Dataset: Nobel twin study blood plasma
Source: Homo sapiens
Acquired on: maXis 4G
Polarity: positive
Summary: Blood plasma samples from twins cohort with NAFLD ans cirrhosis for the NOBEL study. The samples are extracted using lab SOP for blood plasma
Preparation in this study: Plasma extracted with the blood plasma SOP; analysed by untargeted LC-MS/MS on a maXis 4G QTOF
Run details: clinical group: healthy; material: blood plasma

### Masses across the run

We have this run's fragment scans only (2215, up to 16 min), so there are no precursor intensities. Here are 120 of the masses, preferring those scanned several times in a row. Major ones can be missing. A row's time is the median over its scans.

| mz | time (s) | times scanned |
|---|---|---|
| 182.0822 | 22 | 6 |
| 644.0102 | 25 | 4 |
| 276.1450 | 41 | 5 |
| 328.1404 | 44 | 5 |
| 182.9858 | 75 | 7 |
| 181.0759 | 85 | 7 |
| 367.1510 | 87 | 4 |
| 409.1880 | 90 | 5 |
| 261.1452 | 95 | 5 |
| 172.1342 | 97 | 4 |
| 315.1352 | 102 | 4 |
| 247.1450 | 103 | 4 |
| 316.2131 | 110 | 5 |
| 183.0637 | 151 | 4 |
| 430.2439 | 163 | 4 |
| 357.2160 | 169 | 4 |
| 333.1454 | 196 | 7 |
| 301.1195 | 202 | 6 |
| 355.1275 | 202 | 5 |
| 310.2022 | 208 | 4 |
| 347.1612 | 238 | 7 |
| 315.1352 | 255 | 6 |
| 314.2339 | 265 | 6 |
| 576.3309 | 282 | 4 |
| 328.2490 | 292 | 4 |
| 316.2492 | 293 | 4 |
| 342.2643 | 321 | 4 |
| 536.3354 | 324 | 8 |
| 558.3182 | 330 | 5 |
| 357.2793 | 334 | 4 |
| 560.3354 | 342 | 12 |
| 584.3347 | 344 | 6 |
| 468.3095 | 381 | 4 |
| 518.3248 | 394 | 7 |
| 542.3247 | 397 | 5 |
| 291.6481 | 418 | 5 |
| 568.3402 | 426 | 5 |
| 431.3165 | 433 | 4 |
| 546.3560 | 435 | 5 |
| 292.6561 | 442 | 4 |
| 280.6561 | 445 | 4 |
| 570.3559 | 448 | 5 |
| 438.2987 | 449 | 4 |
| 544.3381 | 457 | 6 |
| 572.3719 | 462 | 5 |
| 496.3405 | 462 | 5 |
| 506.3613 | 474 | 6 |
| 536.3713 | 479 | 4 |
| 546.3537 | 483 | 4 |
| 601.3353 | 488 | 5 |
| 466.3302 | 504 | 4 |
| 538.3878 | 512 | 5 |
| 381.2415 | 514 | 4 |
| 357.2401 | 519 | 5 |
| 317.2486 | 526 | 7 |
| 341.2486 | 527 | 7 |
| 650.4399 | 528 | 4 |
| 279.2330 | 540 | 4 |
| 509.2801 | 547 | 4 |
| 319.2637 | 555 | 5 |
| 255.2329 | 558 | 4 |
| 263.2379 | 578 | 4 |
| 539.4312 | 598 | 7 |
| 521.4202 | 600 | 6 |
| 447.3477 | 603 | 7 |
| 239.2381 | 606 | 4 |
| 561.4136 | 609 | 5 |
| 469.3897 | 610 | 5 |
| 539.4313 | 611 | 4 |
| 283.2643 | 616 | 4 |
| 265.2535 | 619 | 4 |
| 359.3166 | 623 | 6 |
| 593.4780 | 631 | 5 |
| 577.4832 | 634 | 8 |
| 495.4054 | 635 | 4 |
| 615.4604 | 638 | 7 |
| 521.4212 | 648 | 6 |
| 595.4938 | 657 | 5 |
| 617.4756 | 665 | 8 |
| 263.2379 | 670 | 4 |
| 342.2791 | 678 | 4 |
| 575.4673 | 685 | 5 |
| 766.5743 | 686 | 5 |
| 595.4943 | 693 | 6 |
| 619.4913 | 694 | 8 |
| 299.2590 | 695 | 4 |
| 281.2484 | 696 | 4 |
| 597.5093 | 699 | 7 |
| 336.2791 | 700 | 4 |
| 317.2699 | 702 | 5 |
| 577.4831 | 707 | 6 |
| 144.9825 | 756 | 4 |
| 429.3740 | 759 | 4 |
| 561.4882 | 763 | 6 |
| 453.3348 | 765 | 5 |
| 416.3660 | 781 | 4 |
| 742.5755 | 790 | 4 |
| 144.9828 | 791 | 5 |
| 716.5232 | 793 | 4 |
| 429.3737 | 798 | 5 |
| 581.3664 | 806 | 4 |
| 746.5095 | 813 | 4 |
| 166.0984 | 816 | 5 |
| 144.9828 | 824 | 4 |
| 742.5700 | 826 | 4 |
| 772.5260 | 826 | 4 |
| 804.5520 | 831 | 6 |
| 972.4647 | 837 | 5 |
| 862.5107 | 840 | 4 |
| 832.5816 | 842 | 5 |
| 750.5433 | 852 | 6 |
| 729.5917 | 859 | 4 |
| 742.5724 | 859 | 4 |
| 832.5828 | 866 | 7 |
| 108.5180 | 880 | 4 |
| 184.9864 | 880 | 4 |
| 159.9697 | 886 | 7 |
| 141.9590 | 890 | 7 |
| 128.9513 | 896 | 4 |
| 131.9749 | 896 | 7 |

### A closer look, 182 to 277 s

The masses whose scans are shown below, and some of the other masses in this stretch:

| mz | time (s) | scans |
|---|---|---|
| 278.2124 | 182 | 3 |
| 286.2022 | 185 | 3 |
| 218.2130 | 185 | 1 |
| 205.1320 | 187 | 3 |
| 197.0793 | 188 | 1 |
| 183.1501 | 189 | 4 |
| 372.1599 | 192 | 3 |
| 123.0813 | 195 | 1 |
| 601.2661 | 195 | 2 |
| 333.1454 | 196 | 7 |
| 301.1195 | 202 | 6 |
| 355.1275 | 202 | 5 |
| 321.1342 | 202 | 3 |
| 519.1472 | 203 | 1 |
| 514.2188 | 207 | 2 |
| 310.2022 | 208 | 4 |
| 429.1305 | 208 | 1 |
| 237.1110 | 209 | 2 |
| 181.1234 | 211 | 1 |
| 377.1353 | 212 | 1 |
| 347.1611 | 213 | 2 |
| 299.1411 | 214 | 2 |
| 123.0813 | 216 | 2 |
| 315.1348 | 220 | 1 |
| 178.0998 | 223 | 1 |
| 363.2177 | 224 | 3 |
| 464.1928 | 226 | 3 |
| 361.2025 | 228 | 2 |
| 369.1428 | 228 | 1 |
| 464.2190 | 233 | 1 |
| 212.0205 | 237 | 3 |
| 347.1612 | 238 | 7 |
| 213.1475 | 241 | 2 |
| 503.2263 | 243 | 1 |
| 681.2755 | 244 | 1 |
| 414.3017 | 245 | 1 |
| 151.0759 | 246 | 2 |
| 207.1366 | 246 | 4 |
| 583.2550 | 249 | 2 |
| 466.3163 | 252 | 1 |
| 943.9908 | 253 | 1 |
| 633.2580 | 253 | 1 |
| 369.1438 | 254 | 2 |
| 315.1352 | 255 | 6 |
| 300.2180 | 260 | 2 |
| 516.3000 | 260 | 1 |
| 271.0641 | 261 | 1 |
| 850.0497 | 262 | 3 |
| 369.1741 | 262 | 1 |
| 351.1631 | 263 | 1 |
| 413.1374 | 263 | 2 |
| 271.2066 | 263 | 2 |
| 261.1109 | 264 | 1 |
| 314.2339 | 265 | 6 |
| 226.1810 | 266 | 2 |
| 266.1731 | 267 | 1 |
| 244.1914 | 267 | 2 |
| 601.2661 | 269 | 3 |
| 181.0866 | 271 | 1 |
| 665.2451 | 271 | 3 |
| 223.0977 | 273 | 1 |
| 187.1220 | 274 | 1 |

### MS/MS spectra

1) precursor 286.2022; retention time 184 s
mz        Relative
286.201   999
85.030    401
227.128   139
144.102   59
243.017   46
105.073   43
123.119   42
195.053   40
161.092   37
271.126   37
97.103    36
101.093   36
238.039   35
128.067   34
acylcarnitine; CAR 8:1; C15H27NO4; [M+H]+. The chain is known only by its carbons and double bonds.
Peaks: 286.201: C15H28NO4+ (precursor) | 227.128: C12H19O4+ | 144.102: C7H14NO2+ | 85.030: C4H5O2+

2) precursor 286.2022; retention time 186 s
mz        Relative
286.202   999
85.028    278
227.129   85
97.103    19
Ion formula C15H28NO4+; adduct and structure open. (p = 1.00).
Peaks: 286.202: C15H28NO4+ (precursor) | 227.129: C12H19O4+ | 97.103: C7H13+ | 85.028: C4H5O2+

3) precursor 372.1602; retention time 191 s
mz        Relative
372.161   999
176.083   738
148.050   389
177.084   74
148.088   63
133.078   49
Level 3: C19H22ClN5O | [M+H]+ | Trazodone or isomer | O=c1n(CCCN2CCN(c3cccc(Cl)c3)CC2)nc2ccccn12.
Peaks: 372.161: C19H23ClN5O+ (precursor) | 176.083: C9H10N3O+ | 148.088: C8H10N3+ | 148.050: C7H6N3O+

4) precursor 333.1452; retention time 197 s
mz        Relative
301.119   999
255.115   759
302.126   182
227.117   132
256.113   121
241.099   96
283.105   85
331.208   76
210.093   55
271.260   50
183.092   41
Ion C17H21N2O5+, likely [M+H]+ of C17H20N2O5; structure open. (p = 0.95).
Peaks: 301.119: C16H17N2O4+ | 255.115: C15H15N2O2+ | 241.099: C14H13N2O2+ | 227.117: C11H17NO4+• | 210.093: C14H12NO+ | 183.092: C12H11N2+

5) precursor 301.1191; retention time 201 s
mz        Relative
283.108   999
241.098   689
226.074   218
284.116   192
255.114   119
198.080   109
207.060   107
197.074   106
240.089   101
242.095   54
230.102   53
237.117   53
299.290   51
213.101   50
Ion formula C16H17N2O4+; adduct and structure open. (p = 0.98).
Peaks: 284.116: C16H16N2O3+• | 283.108: C16H15N2O3+ | 255.114: C15H15N2O2+ | 241.098: C14H13N2O2+ | 240.089: C14H12N2O2+• | 226.074: C13H10N2O2+• | 198.080: C12H10N2O+•

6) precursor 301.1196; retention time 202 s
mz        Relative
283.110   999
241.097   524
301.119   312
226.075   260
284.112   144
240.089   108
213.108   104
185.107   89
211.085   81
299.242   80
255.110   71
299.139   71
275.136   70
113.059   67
Ion formula C16H17N2O4+; adduct and structure open. (p = 0.98).
Peaks: 301.119: C16H17N2O4+ (precursor) | 283.110: C16H15N2O3+ | 241.097: C14H13N2O2+ | 240.089: C14H12N2O2+• | 226.075: C13H10N2O2+• | 185.107: C12H13N2+ | 113.059: C6H9O2+

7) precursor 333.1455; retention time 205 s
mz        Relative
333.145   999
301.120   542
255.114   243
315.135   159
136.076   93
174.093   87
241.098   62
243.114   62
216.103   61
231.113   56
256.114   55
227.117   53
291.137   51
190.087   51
Ion formula probably C17H21N2O5+. (p = 0.78).
Peaks: 333.145: C17H21N2O5+ (precursor) | 315.135: C17H19N2O4+ | 301.120: C16H17N2O4+ | 291.137: C15H19N2O4+ | 255.114: C15H15N2O2+ | 243.114: C14H15N2O2+ | 241.098: C14H13N2O2+ | 231.113: C13H15N2O2+ | 227.117: C14H15N2O+ | 216.103: C13H14NO2+ | 190.087: C11H12NO2+ | 174.093: C11H12NO+ | 136.076: C8H10NO+

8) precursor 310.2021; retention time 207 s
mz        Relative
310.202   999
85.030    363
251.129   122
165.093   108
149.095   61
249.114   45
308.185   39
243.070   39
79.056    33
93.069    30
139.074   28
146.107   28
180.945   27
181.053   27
Ion formula C17H28NO4+; adduct and structure open. (p = 0.99). Class: Fatty Acyls.
Peaks: 310.202: C17H28NO4+ (precursor) | 251.129: C14H19O4+ | 93.069: C7H9+ | 85.030: C4H5O2+ | 79.056: C6H7+

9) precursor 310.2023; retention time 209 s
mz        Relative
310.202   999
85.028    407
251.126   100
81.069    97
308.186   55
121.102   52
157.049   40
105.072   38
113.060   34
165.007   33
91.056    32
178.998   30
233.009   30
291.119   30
Ion formula C17H28NO4+; adduct and structure open. (p = 0.99).
Peaks: 310.202: C17H28NO4+ (precursor) | 157.049: C7H9O4+ | 121.102: C9H13+ | 113.060: C6H9O2+ | 85.028: C4H5O2+

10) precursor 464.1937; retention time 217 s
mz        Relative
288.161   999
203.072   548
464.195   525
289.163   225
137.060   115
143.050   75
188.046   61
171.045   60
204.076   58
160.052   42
Ion C23H30NO9+, likely [M+H]+ of C23H29NO9; structure open. (p = 0.93).
Peaks: 464.195: C23H30NO9+ (precursor) | 288.161: C17H22NO3+ | 203.072: C12H11O3+ | 171.045: C11H7O2+ | 143.050: C10H7O+ | 137.060: C8H9O2+
Chance of each structure for C23H29NO9 [M+H]+: COc1cc(C=CC=CC(=O)N2CCCCC2)ccc1OC1OC(C(=O)O)C(O)C(O)C1O (in silico) 0.21 | COc1ccc(C=CC=CC(=O)N2CCCCC2)cc1OC1OC(C(=O)O)C(O)C(O)C1O (in silico) 0.03 | something else 0.76

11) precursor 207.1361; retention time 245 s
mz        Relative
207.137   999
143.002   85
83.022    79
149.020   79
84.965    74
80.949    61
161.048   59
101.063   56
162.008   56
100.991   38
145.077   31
Ion formula probably C11H20NaO2+. Another ion of the same compound would help confirm this.

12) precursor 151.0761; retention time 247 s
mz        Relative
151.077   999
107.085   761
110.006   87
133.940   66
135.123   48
Ion C9H11O2+, likely [M+H]+ of C9H10O2; structure open. (p = 0.95).
Peaks: 151.077: C9H11O2+ (precursor) | 107.085: C8H11+
Chance of each structure for C9H10O2 [M+H]+: 3,5-dimethylbenzoic acid, Cc1cc(C)cc(C(=O)O)c1 0.28 | Hydrocinnamic acid, O=C(O)CCc1ccccc1 0.08 | bicyclo[4.2.1]non-7-ene-3,4-dione, O=C1CC2C=CC(CC1=O)C2 0.05 | something else 0.59

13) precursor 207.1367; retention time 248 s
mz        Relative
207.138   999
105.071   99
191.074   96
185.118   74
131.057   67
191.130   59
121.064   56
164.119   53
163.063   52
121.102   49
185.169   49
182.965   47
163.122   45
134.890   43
Not annotated.

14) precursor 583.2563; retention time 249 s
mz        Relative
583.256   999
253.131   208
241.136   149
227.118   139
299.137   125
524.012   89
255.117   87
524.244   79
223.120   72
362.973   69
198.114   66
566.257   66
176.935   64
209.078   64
Ion formula probably C33H35N4O6+. (p = 0.86).
Peaks: 583.256: C33H35N4O6+ (precursor) | 566.257: C33H34N4O5+• | 299.137: C12H19N4O5+ | 255.117: C20H15+ | 253.131: C11H17N4O3+ | 241.136: C15H17N2O+ | 227.118: C14H15N2O+ | 223.120: C10H15N4O2+ | 209.078: C6H13N2O6+ | 198.114: C10H16NO3+
Chance of each structure for C33H34N4O6 [M+H]+: C=Cc1c(C=C2NC(=O)C(CCC(=O)O)=C2C)[nH]c(C=c2[nH]c(=CC3=NC(=O)C(CCC(=O)O)=C3C)c(C)c2C=C)c1C 0.15 | C=CC1=C(C)C(=Cc2[nH]c(C=C3NC(=O)C(CCC(=O)O)=C3C)c(C)c2C=C)N=C1C=C1NC(=O)C(CCC(=O)O)=C1C 0.07 | C=CC1=C(C)C(C=c2[nH]c(=Cc3[nH]c(C=C4NC(=O)C(C)=C4CCC(=O)O)c(CCC(=O)O)c3C)c(C)c2C=C)=NC1=O 0.07 | something else 0.71

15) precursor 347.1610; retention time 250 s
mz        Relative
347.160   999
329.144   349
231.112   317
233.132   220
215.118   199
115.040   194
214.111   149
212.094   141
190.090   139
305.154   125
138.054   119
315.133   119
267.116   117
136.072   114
Ion C18H23N2O5+, likely [M+H]+ of C18H22N2O5; structure open. This scan alone may not settle the call. (p = 0.91).
Peaks: 347.160: C18H23N2O5+ (precursor) | 315.133: C17H19N2O4+ | 215.118: C13H15N2O+ | 214.111: C13H14N2O+• | 212.094: C10H14NO4+ | 115.040: C5H7O3+

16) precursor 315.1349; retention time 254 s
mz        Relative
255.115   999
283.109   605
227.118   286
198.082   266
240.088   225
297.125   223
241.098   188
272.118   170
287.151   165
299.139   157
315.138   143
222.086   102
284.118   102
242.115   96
[M+H]+ of C17H18N2O4, probably DMCM, CCc1c(C(=O)OC)ncc2[nH]c3cc(OC)c(OC)cc3c12. (p = 0.78).
Peaks: 315.138: C17H19N2O4+ (precursor) | 297.125: C17H17N2O3+ | 283.109: C16H15N2O3+ | 255.115: C15H15N2O2+ from *c1ncc2[nH]c3cc(OC)c(OC)cc3c2c1CC | 241.098: C14H13N2O2+ | 227.118: C14H15N2O+
Chance of each structure for C17H18N2O4 [M+H]+: DMCM, CCc1c(C(=O)OC)ncc2[nH]c3cc(OC)c(OC)cc3c12 0.78 | COC(=O)C=C1c2[nH]c3cc(OC)ccc3c2CCN1C(C)=O 0.03 | something else 0.19

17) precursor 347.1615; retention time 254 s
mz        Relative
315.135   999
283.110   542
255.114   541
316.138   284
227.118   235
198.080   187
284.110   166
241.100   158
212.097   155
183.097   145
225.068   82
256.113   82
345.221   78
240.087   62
Ion C18H23N2O5+, likely [M+H]+ of C18H22N2O5; structure open. (p = 0.95).
Peaks: 315.135: C17H19N2O4+ | 283.110: C16H15N2O3+ | 255.114: C15H15N2O2+ | 240.087: C11H14NO5+ | 227.118: C14H15N2O+ | 198.080: C12H10N2O+•

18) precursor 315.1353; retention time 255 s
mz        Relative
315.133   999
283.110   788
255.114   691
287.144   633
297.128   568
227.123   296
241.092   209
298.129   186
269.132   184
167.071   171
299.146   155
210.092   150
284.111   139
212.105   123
Ion C17H19N2O4+, likely [M+H]+ of C17H18N2O4; structure open.

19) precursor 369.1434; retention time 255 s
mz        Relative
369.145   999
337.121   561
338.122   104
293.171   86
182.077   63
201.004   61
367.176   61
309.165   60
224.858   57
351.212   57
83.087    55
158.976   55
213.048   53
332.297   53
Ion formula C18H22N2NaO5+; adduct and structure open. Another ion of the same compound would help confirm this.

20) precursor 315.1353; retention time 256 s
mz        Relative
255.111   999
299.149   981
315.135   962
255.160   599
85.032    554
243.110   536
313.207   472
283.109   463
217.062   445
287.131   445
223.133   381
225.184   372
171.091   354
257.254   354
Ion C17H19N2O4+, likely [M+H]+ of C17H18N2O4; structure open.

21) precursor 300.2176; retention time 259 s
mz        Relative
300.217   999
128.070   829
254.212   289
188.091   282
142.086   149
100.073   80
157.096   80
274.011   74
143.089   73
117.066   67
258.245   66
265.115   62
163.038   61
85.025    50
Ion formula C16H30NO4+; adduct and structure open. This scan alone may not settle the call. (p = 0.91).
Peaks: 300.217: C16H30NO4+ (precursor) | 254.212: C15H28NO2+ | 142.086: C7H12NO2+ | 128.070: C6H10NO2+

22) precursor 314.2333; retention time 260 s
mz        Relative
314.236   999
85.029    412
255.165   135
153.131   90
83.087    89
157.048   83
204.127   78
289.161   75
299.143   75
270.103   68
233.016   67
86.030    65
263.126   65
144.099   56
Ion formula C17H32NO4+; adduct and structure open.

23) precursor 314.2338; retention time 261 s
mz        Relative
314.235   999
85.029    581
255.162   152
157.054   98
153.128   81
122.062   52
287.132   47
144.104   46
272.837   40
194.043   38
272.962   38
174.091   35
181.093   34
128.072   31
Fragments are those of a acylcarnitine. Mass fits CAR 10:1, C17H31NO4, as [M+H]+.
Peaks: 314.235: C17H32NO4+ (precursor) | 153.128: C10H17O+ | 85.029: C4H5O2+

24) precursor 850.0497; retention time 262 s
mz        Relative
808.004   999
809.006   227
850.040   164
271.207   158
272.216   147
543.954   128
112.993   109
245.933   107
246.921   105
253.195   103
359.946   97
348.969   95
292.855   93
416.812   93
Losses from the precursor: C3H6 to 808.004.

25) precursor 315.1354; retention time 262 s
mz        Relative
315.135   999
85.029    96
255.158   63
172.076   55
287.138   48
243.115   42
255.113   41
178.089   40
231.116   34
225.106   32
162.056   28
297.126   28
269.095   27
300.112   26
Ion formula probably C17H19N2O4+. This scan alone may not settle the call.

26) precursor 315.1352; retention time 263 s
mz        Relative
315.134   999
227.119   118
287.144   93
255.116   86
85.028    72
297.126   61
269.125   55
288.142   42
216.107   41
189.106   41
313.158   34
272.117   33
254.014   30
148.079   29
Ion C17H19N2O4+, likely [M+H]+ of C17H18N2O4; structure open.

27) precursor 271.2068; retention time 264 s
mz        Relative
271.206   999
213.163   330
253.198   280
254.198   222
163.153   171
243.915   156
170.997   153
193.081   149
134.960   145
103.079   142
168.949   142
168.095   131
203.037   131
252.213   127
Ion formula probably C19H27O+. Some main peaks are unassigned, so the spectrum may be mixed.

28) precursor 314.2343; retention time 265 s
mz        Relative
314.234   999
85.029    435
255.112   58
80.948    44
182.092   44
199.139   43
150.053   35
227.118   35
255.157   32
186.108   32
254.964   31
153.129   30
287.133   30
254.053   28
Ion formula C17H32NO4+; adduct and structure open. (p = 0.98).
Peaks: 314.234: C17H32NO4+ (precursor) | 153.129: C10H17O+ | 85.029: C4H5O2+

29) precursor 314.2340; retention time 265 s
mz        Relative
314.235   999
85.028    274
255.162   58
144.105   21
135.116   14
Ion formula C17H32NO4+; adduct and structure open. This scan alone may not settle the call. (p = 0.97).
Peaks: 314.235: C17H32NO4+ (precursor) | 85.028: C4H5O2+

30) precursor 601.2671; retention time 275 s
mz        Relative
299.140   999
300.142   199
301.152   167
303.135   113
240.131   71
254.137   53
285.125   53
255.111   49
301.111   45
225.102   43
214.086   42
Ion formula C33H37N4O7+; adduct and structure open. (p = 0.95). Class: Tetrapyrroles and derivatives.
Peaks: 303.135: C16H19N2O4+ | 301.152: C12H21N4O5+ | 299.140: C17H19N2O3+ | 285.125: C16H17N2O3+ | 255.111: C10H15N4O4+ | 225.102: C14H13N2O+ | 214.086: C13H12NO2+

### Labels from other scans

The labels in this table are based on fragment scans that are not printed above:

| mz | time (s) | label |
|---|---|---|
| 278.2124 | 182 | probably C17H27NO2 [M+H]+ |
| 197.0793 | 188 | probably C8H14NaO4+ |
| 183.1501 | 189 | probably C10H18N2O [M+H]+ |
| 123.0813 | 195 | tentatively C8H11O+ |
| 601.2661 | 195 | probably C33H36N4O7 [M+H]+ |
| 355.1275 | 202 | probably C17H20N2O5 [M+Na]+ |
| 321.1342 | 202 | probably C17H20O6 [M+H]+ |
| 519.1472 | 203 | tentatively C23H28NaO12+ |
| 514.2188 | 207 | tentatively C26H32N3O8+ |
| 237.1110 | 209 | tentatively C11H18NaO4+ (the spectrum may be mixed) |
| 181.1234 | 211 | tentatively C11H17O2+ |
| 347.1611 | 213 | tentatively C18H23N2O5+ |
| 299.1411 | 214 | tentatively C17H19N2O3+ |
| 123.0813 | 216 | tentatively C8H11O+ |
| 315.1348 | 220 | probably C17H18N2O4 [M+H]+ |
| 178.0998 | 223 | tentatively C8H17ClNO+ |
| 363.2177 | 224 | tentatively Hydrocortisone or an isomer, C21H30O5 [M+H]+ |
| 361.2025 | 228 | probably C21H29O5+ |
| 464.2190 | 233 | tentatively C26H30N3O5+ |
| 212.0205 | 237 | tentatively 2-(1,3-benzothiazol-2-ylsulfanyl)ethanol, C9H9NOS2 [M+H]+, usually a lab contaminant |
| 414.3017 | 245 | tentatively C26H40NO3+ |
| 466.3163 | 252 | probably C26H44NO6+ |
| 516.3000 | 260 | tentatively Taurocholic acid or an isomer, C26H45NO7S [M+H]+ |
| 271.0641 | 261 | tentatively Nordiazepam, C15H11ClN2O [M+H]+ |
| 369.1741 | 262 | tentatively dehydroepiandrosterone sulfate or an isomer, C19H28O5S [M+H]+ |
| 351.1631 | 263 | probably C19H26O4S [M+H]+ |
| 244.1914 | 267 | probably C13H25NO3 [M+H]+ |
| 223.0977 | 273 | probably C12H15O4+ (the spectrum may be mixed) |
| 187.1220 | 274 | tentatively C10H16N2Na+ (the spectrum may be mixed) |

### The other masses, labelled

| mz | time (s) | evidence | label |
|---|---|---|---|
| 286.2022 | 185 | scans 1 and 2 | CAR 8:1, C15H27NO4 [M+H]+ |
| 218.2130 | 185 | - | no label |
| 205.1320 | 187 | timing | probably [M+Na]+ of the molecule that gives 183.1501 (C10H18N2O) |
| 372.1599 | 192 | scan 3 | tentatively Trazodone or an isomer, C19H22ClN5O [M+H]+ |
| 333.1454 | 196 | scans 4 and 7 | probably C17H20N2O5 [M+H]+ |
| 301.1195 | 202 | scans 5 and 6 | C16H17N2O4+ |
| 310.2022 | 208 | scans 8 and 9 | C17H28NO4+ |
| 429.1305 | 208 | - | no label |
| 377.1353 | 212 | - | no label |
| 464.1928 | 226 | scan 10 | probably C23H29NO9 [M+H]+ |
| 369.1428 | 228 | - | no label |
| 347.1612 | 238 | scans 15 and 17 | probably C18H22N2O5 [M+H]+ |
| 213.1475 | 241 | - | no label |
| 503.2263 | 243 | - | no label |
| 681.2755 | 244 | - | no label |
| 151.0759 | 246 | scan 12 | probably C9H10O2 [M+H]+ |
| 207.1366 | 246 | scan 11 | tentatively C11H20NaO2+ |
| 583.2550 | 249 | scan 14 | tentatively C33H35N4O6+ |
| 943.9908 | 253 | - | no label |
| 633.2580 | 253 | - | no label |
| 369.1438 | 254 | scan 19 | probably C18H22N2NaO5+ |
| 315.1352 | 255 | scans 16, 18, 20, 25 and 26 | likely DMCM, C17H18N2O4 [M+H]+ |
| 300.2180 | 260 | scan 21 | probably C16H30NO4+ |
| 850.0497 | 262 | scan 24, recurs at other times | no label (perhaps background, or a peak's tail) |
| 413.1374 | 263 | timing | probably [M+2Na-H]+ of the molecule that gives 369.1741 (tentatively dehydroepiandrosterone sulfate or an isomer) |
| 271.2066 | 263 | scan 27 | tentatively C19H27O+ (the spectrum may be mixed) |
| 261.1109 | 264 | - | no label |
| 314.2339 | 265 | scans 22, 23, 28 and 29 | CAR 10:1, C17H31NO4 [M+H]+ |
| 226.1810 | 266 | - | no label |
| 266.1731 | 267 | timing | probably [M+Na]+ of the molecule that gives 244.1914 (C13H25NO3) |
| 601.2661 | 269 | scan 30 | C33H37N4O7+ |
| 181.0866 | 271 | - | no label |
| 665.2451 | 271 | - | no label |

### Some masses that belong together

- At 189 s, 2 masses probably come from one molecule, C10H18N2O: 183.1501 [M+H]+ and 205.1320 [M+Na]+.
- At 262 s, 2 masses probably come from one molecule, tentatively dehydroepiandrosterone sulfate or an isomer (C19H28O5S): 369.1741 [M+H]+ and 413.1374 [M+2Na-H]+.
- At 267 s, 2 masses probably come from one molecule, C13H25NO3: 244.1914 [M+H]+ and 266.1731 [M+Na]+.